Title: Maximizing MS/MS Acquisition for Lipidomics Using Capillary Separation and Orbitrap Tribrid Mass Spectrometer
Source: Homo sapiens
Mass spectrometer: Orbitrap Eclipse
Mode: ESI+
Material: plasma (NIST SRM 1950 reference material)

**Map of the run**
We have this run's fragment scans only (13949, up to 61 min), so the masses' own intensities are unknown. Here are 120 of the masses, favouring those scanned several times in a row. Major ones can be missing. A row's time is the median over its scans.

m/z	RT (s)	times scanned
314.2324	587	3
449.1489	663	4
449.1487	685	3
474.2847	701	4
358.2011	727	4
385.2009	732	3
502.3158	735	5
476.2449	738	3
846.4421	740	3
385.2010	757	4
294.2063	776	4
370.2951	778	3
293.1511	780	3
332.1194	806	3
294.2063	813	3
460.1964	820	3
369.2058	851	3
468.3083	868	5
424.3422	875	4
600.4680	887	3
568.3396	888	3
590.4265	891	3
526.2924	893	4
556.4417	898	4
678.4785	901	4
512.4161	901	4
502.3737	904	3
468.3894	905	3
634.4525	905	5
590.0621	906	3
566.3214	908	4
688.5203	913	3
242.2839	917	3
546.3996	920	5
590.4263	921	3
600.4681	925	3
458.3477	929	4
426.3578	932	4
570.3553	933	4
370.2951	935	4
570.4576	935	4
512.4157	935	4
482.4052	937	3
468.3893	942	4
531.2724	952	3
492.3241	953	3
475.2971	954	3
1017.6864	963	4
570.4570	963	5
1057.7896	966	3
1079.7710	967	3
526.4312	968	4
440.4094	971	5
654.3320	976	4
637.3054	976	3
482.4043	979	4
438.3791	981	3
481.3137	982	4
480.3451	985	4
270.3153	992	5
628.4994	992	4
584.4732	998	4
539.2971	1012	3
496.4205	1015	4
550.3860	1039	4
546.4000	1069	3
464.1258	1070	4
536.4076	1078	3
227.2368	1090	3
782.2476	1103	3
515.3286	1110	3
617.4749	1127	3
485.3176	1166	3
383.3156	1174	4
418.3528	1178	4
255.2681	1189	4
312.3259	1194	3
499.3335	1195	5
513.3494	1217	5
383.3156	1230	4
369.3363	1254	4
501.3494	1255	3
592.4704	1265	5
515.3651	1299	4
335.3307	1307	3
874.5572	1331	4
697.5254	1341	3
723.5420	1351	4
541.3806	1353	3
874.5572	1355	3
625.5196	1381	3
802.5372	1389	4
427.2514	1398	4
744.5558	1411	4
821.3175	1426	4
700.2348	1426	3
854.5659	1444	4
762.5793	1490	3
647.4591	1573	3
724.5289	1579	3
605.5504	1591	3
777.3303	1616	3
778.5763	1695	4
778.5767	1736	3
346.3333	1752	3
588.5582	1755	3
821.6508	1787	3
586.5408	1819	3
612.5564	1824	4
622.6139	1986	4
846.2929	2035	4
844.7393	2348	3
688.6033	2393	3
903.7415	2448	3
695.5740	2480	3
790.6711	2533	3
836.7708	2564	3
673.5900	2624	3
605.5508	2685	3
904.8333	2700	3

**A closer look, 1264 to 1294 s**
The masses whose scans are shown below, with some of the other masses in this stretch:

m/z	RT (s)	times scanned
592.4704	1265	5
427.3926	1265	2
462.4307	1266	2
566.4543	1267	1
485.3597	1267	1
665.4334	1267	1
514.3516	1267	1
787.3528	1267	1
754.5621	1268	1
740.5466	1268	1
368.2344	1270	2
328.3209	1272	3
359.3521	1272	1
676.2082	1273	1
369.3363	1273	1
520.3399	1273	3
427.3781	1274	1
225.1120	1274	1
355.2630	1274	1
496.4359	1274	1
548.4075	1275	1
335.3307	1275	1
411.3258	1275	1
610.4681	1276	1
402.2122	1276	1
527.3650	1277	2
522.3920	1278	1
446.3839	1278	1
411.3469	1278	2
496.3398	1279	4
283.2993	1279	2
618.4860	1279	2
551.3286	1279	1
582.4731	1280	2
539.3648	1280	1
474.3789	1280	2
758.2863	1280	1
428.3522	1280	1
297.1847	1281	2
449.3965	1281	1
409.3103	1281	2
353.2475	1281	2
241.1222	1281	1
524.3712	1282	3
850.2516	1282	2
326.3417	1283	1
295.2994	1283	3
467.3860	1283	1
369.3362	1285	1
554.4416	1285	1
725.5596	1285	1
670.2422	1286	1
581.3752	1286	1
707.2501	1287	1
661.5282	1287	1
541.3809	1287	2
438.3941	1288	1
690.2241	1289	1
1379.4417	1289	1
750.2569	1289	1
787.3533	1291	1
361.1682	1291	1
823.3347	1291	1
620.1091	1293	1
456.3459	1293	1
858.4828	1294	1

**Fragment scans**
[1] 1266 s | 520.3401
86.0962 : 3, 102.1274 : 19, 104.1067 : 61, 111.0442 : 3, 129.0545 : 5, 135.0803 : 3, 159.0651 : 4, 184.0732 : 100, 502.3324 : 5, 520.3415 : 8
Lipid: LPC 18:2 (C26H50NO7P, [M+H]+).
Peak assignments:
- 102.1274: C6H16N+
- 104.1067: C5H14NO+
- 129.0545: C6H9O3+
- 184.0732: C5H15NO4P+
- 520.3415: C26H51NO7P+ (precursor)

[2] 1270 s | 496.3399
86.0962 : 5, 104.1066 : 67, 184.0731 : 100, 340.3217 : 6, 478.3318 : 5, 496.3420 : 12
[M+H]+ of LPC 16:0, C24H50NO7P (rule-based lipid annotation). The spectrum gives chain length, not branching or attachment site.
Peak assignments:
- 86.0962: C5H12N+
- 104.1066: C5H14NO+
- 184.0731: C5H15NO4P+
- 496.3420: C24H51NO7P+ (precursor)

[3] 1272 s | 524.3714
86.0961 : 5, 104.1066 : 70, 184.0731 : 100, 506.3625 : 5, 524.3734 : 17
lysophosphatidylcholine; LPC 18:0; C26H54NO7P; [M+H]+.
Peak assignments:
- 86.0961: C5H12N+
- 104.1066: C5H14NO+
- 184.0731: C5H15NO4P+
- 524.3734: C26H55NO7P+ (precursor)

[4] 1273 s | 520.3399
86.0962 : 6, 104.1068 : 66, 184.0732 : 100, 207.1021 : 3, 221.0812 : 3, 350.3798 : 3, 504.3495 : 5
Lipid: LPC 18:2 (C26H50NO7P, [M+H]+).
Peak assignments:
- 86.0962: C5H12N+
- 104.1068: C5H14NO+
- 184.0732: C5H15NO4P+

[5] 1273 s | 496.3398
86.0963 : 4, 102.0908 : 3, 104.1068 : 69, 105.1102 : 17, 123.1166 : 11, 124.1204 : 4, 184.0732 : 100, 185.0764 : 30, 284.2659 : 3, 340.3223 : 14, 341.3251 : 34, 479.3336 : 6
LPC 16:0, C24H50NO7P, [M+H]+; lysophosphatidylcholine by its class-specific fragments.
Peak assignments:
- 104.1068: C5H14NO+
- 123.1166: C9H15+
- 184.0732: C5H15NO4P+

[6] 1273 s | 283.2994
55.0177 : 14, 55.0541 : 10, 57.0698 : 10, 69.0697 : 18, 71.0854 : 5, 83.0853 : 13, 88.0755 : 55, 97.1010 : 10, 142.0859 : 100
Small ions: 97.1010 C7H13+, 83.0853 C6H11+, 69.0697 C5H9+, 57.0698 C4H9+, 55.0541 C4H7+, 55.0177 C3H3O+. No confident formula. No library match.

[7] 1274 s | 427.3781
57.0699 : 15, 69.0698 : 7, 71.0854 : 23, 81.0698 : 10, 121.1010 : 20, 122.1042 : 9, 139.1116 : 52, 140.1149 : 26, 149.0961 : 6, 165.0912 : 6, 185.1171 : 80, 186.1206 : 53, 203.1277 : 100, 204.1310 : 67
C26H51O4+; most likely C26H50O4 as [M+H]+. No structure assigned. Confidence 0.99. Likely class: Fatty Acyls.
Candidates for C26H50O4 [M+H]+, with the chance of each:
- bis (2ethylhexyl) sebacate, CCCCC(CC)COC(=O)CCCCCCCCC(=O)OCC(CC)CCCC (10%)
- Dioctyl sebacate, CCCCCCCCOC(=O)CCCCCCCCC(=O)OCCCCCCCC (10%)
- bis(6-methylheptyl) decanedioate, CC(C)CCCCCOC(=O)CCCCCCCCC(=O)OCCCCCC(C)C (3%)
- other (77%)
Peak assignments:
- 57.0699: C4H9+
- 69.0698: C5H9+
- 71.0854: C5H11+
- 81.0698: C6H9+
- 121.1010: C9H13+
- 139.1116: C9H15O+
- 149.0961: C10H13O+
- 165.0912: C10H13O2+
- 185.1171: C10H17O3+
- 203.1277: C10H19O4+

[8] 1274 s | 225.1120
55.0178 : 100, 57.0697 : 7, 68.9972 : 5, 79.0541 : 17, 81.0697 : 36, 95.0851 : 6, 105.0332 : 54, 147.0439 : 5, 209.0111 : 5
C12H17O4+; most likely C12H16O4 as [M+H]+. No structure assigned. Confidence 0.93.
Candidates for C12H16O4 [M+H]+, with the chance of each:
- (2-prop-2-enoyloxycyclohexyl) prop-2-enoate, C=CC(=O)OC1CCCCC1OC(=O)C=C (8%)
- (4-prop-2-enoyloxycyclohexyl) prop-2-enoate, C=CC(=O)OC1CCC(OC(=O)C=C)CC1 (8%)
- (3-prop-2-enoyloxycyclohexyl) prop-2-enoate, C=CC(=O)OC1CCCC(OC(=O)C=C)C1 (3%)
- other (81%)
Peak assignments:
- 55.0178: C3H3O+
- 57.0697: C4H9+
- 68.9972: C3HO2+
- 79.0541: C6H7+
- 81.0697: C6H9+
- 95.0851: C7H11+
- 105.0332: C7H5O+
- 147.0439: C9H7O2+

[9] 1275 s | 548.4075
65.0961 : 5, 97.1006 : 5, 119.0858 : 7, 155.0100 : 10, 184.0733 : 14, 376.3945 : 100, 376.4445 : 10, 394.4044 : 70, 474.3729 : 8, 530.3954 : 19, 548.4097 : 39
Precursor loses H2O to 530.3954. Small ions: 97.1006 C7H13+. No confident formula. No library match.

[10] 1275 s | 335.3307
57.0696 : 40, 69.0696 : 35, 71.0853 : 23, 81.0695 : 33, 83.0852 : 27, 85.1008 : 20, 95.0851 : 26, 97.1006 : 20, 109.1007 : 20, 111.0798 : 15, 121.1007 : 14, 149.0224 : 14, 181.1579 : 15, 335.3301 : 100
Ion formula probably C23H43O+. Confidence 0.53.
Peak assignments:
- 57.0696: C4H9+
- 69.0696: C5H9+
- 71.0853: C5H11+
- 81.0695: C6H9+
- 83.0852: C6H11+
- 85.1008: C6H13+
- 95.0851: C7H11+
- 97.1006: C7H13+
- 109.1007: C8H13+
- 111.0798: C7H11O+
- 121.1007: C9H13+
- 181.1579: C12H21O+
- 335.3301: C23H43O+ (precursor)

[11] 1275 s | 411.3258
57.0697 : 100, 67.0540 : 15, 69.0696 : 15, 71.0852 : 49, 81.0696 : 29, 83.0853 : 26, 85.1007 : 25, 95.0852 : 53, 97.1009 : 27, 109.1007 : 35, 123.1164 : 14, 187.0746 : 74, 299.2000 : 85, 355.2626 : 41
Ion formula probably C28H43O2+. Confidence 0.76.
Candidates for C28H42O2 [M+H]+, with the chance of each:
- 2,6-ditert-butyl-4-(3,5-ditert-butyl-4-hydroxyphenyl)phenol, CC(C)(C)c1cc(-c2cc(C(C)(C)C)c(O)c(C(C)(C)C)c2)cc(C(C)(C)C)c1O (15%)
- 2,4-ditert-butyl-6-(3,5-ditert-butyl-2-hydroxyphenyl)phenol, CC(C)(C)c1cc(-c2cc(C(C)(C)C)cc(C(C)(C)C)c2O)c(O)c(C(C)(C)C)c1 (12%)
- other (73%)
Peak assignments:
- 57.0697: C4H9+
- 67.0540: C5H7+
- 69.0696: C5H9+
- 71.0852: C5H11+
- 81.0696: C6H9+
- 83.0853: C6H11+
- 85.1007: C6H13+
- 95.0852: C7H11+
- 97.1009: C7H13+
- 109.1007: C8H13+
- 123.1164: C9H15+
- 187.0746: C12H11O2+
- 299.2000: C20H27O2+
- 355.2626: C24H35O2+

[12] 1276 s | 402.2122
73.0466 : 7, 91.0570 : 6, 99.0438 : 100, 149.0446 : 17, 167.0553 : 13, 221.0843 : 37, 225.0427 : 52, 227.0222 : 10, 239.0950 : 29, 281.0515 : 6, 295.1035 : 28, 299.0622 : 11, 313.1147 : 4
Reads as siloxane background ion. Confidence 0.95.

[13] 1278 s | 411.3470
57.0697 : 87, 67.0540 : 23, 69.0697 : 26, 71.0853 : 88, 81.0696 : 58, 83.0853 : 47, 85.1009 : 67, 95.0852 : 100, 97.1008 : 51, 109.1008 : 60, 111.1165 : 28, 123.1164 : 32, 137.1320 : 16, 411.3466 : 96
The ion is C25H47O4+. Confidence 1.00. Likely class: Glycerolipids.
Peak assignments:
- 57.0697: C4H9+
- 67.0540: C5H7+
- 69.0697: C5H9+
- 71.0853: C5H11+
- 81.0696: C6H9+
- 83.0853: C6H11+
- 85.1009: C6H13+
- 95.0852: C7H11+
- 97.1008: C7H13+
- 109.1008: C8H13+
- 111.1165: C8H15+
- 123.1164: C9H15+
- 137.1320: C10H17+
- 411.3466: C25H47O4+ (precursor)

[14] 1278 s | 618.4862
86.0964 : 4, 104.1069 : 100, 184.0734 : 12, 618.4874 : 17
The ion is C34H69NO6P+. Confidence 0.91. Likely class: Glycerophospholipids.
Peak assignments:
- 86.0964: C5H12N+
- 104.1069: C5H14NO+
- 184.0734: C5H15NO4P+
- 618.4874: C34H69NO6P+ (precursor)

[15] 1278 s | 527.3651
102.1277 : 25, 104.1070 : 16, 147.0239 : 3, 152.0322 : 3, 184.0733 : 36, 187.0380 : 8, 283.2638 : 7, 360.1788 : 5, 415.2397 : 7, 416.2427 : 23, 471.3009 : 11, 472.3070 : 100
Precursor loses C4H8 to 471.3009. Small ions: 104.1070 C5H14NO+, 102.1277 C6H16N+. No confident formula. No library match.

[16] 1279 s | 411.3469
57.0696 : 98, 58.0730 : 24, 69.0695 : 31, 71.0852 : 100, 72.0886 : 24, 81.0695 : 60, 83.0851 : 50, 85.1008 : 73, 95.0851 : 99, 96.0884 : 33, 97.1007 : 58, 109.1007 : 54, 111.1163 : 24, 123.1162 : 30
Ion formula probably C25H47O4+.
Peak assignments:
- 57.0696: C4H9+
- 69.0695: C5H9+
- 71.0852: C5H11+
- 81.0695: C6H9+
- 83.0851: C6H11+
- 85.1008: C6H13+
- 95.0851: C7H11+
- 97.1007: C7H13+
- 109.1007: C8H13+
- 111.1163: C8H15+
- 123.1162: C9H15+

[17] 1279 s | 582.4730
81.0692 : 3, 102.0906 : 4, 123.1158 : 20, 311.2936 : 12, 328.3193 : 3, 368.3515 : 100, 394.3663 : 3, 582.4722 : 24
The ion is C34H64NO6+. Confidence 0.93.
Peak assignments:
- 123.1158: C9H15+
- 311.2936: C20H39O2+
- 368.3515: C23H46NO2+
- 582.4722: C34H64NO6+ (precursor)

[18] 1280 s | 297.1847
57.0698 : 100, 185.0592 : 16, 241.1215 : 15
The ion is C20H25O2+. Confidence 0.97.
Peak assignments:
- 57.0698: C4H9+
- 185.0592: C12H9O2+
- 241.1215: C16H17O2+

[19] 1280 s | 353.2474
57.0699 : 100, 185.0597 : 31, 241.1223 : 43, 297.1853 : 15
The ion is C24H33O2+. Confidence 1.00.
Peak assignments:
- 57.0699: C4H9+
- 185.0597: C12H9O2+
- 241.1223: C16H17O2+

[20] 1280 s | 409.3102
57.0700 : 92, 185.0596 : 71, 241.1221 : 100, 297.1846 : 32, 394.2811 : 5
The ion is C28H41O2+. Confidence 0.94.
Peak assignments:
- 57.0700: C4H9+
- 185.0596: C12H9O2+
- 241.1221: C16H17O2+
- 297.1846: C20H25O2+

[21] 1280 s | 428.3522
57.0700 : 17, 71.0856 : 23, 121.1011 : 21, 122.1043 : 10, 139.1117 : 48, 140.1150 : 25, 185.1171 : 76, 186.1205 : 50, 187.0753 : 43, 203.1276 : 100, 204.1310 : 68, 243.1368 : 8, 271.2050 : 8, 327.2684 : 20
Small ions: 139.1117 C9H15O+, 121.1011 C9H13+, 71.0856 C5H11+, 57.0700 C4H9+. No confident formula. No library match.

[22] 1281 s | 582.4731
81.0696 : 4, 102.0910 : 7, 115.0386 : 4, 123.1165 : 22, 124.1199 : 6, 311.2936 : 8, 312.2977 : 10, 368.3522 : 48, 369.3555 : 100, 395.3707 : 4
The ion is C34H64NO6+. A better scan would help confirm this.

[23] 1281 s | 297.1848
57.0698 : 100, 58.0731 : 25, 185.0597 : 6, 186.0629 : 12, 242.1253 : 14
Tentative formulas, best first: C20H25O2+ 0.85. Top candidate: [M+H]+ of C20H24O2. Assuming C20H25O2+: fragments: 185.0597 C12H9O2+, 57.0698 C4H9+. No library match.

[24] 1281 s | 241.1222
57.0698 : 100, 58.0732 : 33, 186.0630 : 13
The ion is C16H17O2+. Possibly formed in the source. Confidence 0.90.
Peak assignments:
- 57.0698: C4H9+

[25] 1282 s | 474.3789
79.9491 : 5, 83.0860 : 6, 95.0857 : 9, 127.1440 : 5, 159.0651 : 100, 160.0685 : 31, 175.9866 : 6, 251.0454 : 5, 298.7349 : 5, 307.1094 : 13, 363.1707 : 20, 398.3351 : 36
The ion is C26H52NO6+. A better scan would help confirm this. Much of the strong signal is not assigned to this ion.

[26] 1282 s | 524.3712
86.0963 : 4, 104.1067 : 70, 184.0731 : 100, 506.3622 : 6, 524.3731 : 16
Fragments are those of a lysophosphatidylcholine. Mass fits LPC 18:0, C26H54NO7P, as [M+H]+. Branching and the place of the chain on the backbone are not determined.
Peak assignments:
- 86.0963: C5H12N+
- 104.1067: C5H14NO+
- 184.0731: C5H15NO4P+
- 524.3731: C26H55NO7P+ (precursor)

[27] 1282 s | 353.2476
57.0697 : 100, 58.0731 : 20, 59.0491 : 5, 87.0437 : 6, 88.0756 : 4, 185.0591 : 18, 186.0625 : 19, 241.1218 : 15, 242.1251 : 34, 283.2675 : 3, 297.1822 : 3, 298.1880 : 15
C24H33O2+; most likely C24H32O2 as [M+H]+. No structure assigned. A better scan would help confirm this. Confidence 0.88.
Candidates for C24H32O2 [M+H]+, with the chance of each:
- CC(C)(C)C1=CC(=C2C=C(C(C)(C)C)C(=O)C(C(C)(C)C)=C2)C=CC1=O (31%)
- other (69%)
Peak assignments:
- 57.0697: C4H9+
- 59.0491: C3H7O+
- 87.0437: C4H7O2+
- 185.0591: C12H9O2+
- 241.1218: C16H17O2+

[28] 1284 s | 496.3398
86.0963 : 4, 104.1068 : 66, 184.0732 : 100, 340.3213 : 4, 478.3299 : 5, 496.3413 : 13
Lipid: LPC 16:0 (C24H50NO7P, [M+H]+).
Peak assignments:
- 86.0963: C5H12N+
- 104.1068: C5H14NO+
- 184.0732: C5H15NO4P+
- 496.3413: C24H51NO7P+ (precursor)

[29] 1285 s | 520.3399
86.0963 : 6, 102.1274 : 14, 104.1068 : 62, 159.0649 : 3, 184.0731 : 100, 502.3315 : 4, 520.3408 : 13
lysophosphatidylcholine; LPC 18:2; C26H50NO7P; [M+H]+. The chain is known only by its carbons and double bonds.
Peak assignments:
- 86.0963: C5H12N+
- 102.1274: C6H16N+
- 104.1068: C5H14NO+
- 184.0731: C5H15NO4P+
- 520.3408: C26H51NO7P+ (precursor)

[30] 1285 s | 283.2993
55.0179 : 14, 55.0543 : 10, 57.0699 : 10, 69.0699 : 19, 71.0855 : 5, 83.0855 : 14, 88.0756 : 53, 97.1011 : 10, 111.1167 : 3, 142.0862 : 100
Small ions: 97.1011 C7H13+, 83.0855 C6H11+, 71.0855 C5H11+, 69.0699 C5H9+, 57.0699 C4H9+, 55.0543 C4H7+, 55.0179 C3H3O+. No confident formula. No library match.

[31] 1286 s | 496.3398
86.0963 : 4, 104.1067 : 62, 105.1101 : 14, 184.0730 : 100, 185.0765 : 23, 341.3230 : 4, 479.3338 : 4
Level 3: LPC 16:0 | C24H50NO7P | [M+H]+.
Peak assignments:
- 104.1067: C5H14NO+
- 184.0730: C5H15NO4P+

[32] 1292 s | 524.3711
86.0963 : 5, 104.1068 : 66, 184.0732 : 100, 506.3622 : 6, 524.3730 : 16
Level 3: LPC 18:0 | C26H54NO7P | [M+H]+.
Peak assignments:
- 86.0963: C5H12N+
- 104.1068: C5H14NO+
- 184.0732: C5H15NO4P+
- 524.3730: C26H55NO7P+ (precursor)

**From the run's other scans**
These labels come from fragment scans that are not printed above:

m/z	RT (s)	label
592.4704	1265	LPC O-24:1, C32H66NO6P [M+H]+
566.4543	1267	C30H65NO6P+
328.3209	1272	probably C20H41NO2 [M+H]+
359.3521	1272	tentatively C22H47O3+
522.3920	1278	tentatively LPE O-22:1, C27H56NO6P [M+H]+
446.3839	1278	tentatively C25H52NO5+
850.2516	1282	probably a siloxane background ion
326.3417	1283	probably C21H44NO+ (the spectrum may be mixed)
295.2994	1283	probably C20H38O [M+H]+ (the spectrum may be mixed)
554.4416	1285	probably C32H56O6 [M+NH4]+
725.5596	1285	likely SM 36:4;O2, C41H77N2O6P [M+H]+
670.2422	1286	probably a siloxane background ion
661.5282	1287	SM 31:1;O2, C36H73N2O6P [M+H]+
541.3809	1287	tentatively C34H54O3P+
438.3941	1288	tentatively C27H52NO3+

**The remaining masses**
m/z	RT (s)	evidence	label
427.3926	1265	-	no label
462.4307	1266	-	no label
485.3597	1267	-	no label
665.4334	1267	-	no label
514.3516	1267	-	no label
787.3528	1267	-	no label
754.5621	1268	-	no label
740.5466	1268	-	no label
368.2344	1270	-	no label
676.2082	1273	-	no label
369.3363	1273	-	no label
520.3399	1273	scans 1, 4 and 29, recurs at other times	LPC 18:2, C26H50NO7P [M+H]+ (perhaps background, or a peak's tail)
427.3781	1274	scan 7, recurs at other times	probably C26H50O4 [M+H]+ (perhaps background, or a peak's tail)
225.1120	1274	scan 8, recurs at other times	probably C12H16O4 [M+H]+ (perhaps background, or a peak's tail)
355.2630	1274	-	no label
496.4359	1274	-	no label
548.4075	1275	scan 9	no label
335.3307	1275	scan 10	tentatively C23H43O+
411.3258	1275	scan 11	tentatively C28H43O2+
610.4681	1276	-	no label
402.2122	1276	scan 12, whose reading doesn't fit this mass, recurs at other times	no label (perhaps background, or a peak's tail)
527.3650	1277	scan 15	no label
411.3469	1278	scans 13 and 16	C25H47O4+
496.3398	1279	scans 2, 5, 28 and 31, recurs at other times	LPC 16:0, C24H50NO7P [M+H]+ (perhaps background, or a peak's tail)
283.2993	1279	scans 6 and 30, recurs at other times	no label (perhaps background, or a peak's tail)
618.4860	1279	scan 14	C34H69NO6P+
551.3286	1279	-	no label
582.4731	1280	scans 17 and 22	C34H64NO6+
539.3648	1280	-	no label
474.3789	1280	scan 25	probably C26H52NO6+ (the spectrum may be mixed)
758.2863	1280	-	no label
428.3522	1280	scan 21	no label
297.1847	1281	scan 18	C20H25O2+
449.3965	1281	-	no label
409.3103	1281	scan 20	C28H41O2+
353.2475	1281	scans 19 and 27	probably C24H32O2 [M+H]+
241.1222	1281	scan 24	probably C16H17O2+
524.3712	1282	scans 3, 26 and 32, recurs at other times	LPC 18:0, C26H54NO7P [M+H]+ (perhaps background, or a peak's tail)
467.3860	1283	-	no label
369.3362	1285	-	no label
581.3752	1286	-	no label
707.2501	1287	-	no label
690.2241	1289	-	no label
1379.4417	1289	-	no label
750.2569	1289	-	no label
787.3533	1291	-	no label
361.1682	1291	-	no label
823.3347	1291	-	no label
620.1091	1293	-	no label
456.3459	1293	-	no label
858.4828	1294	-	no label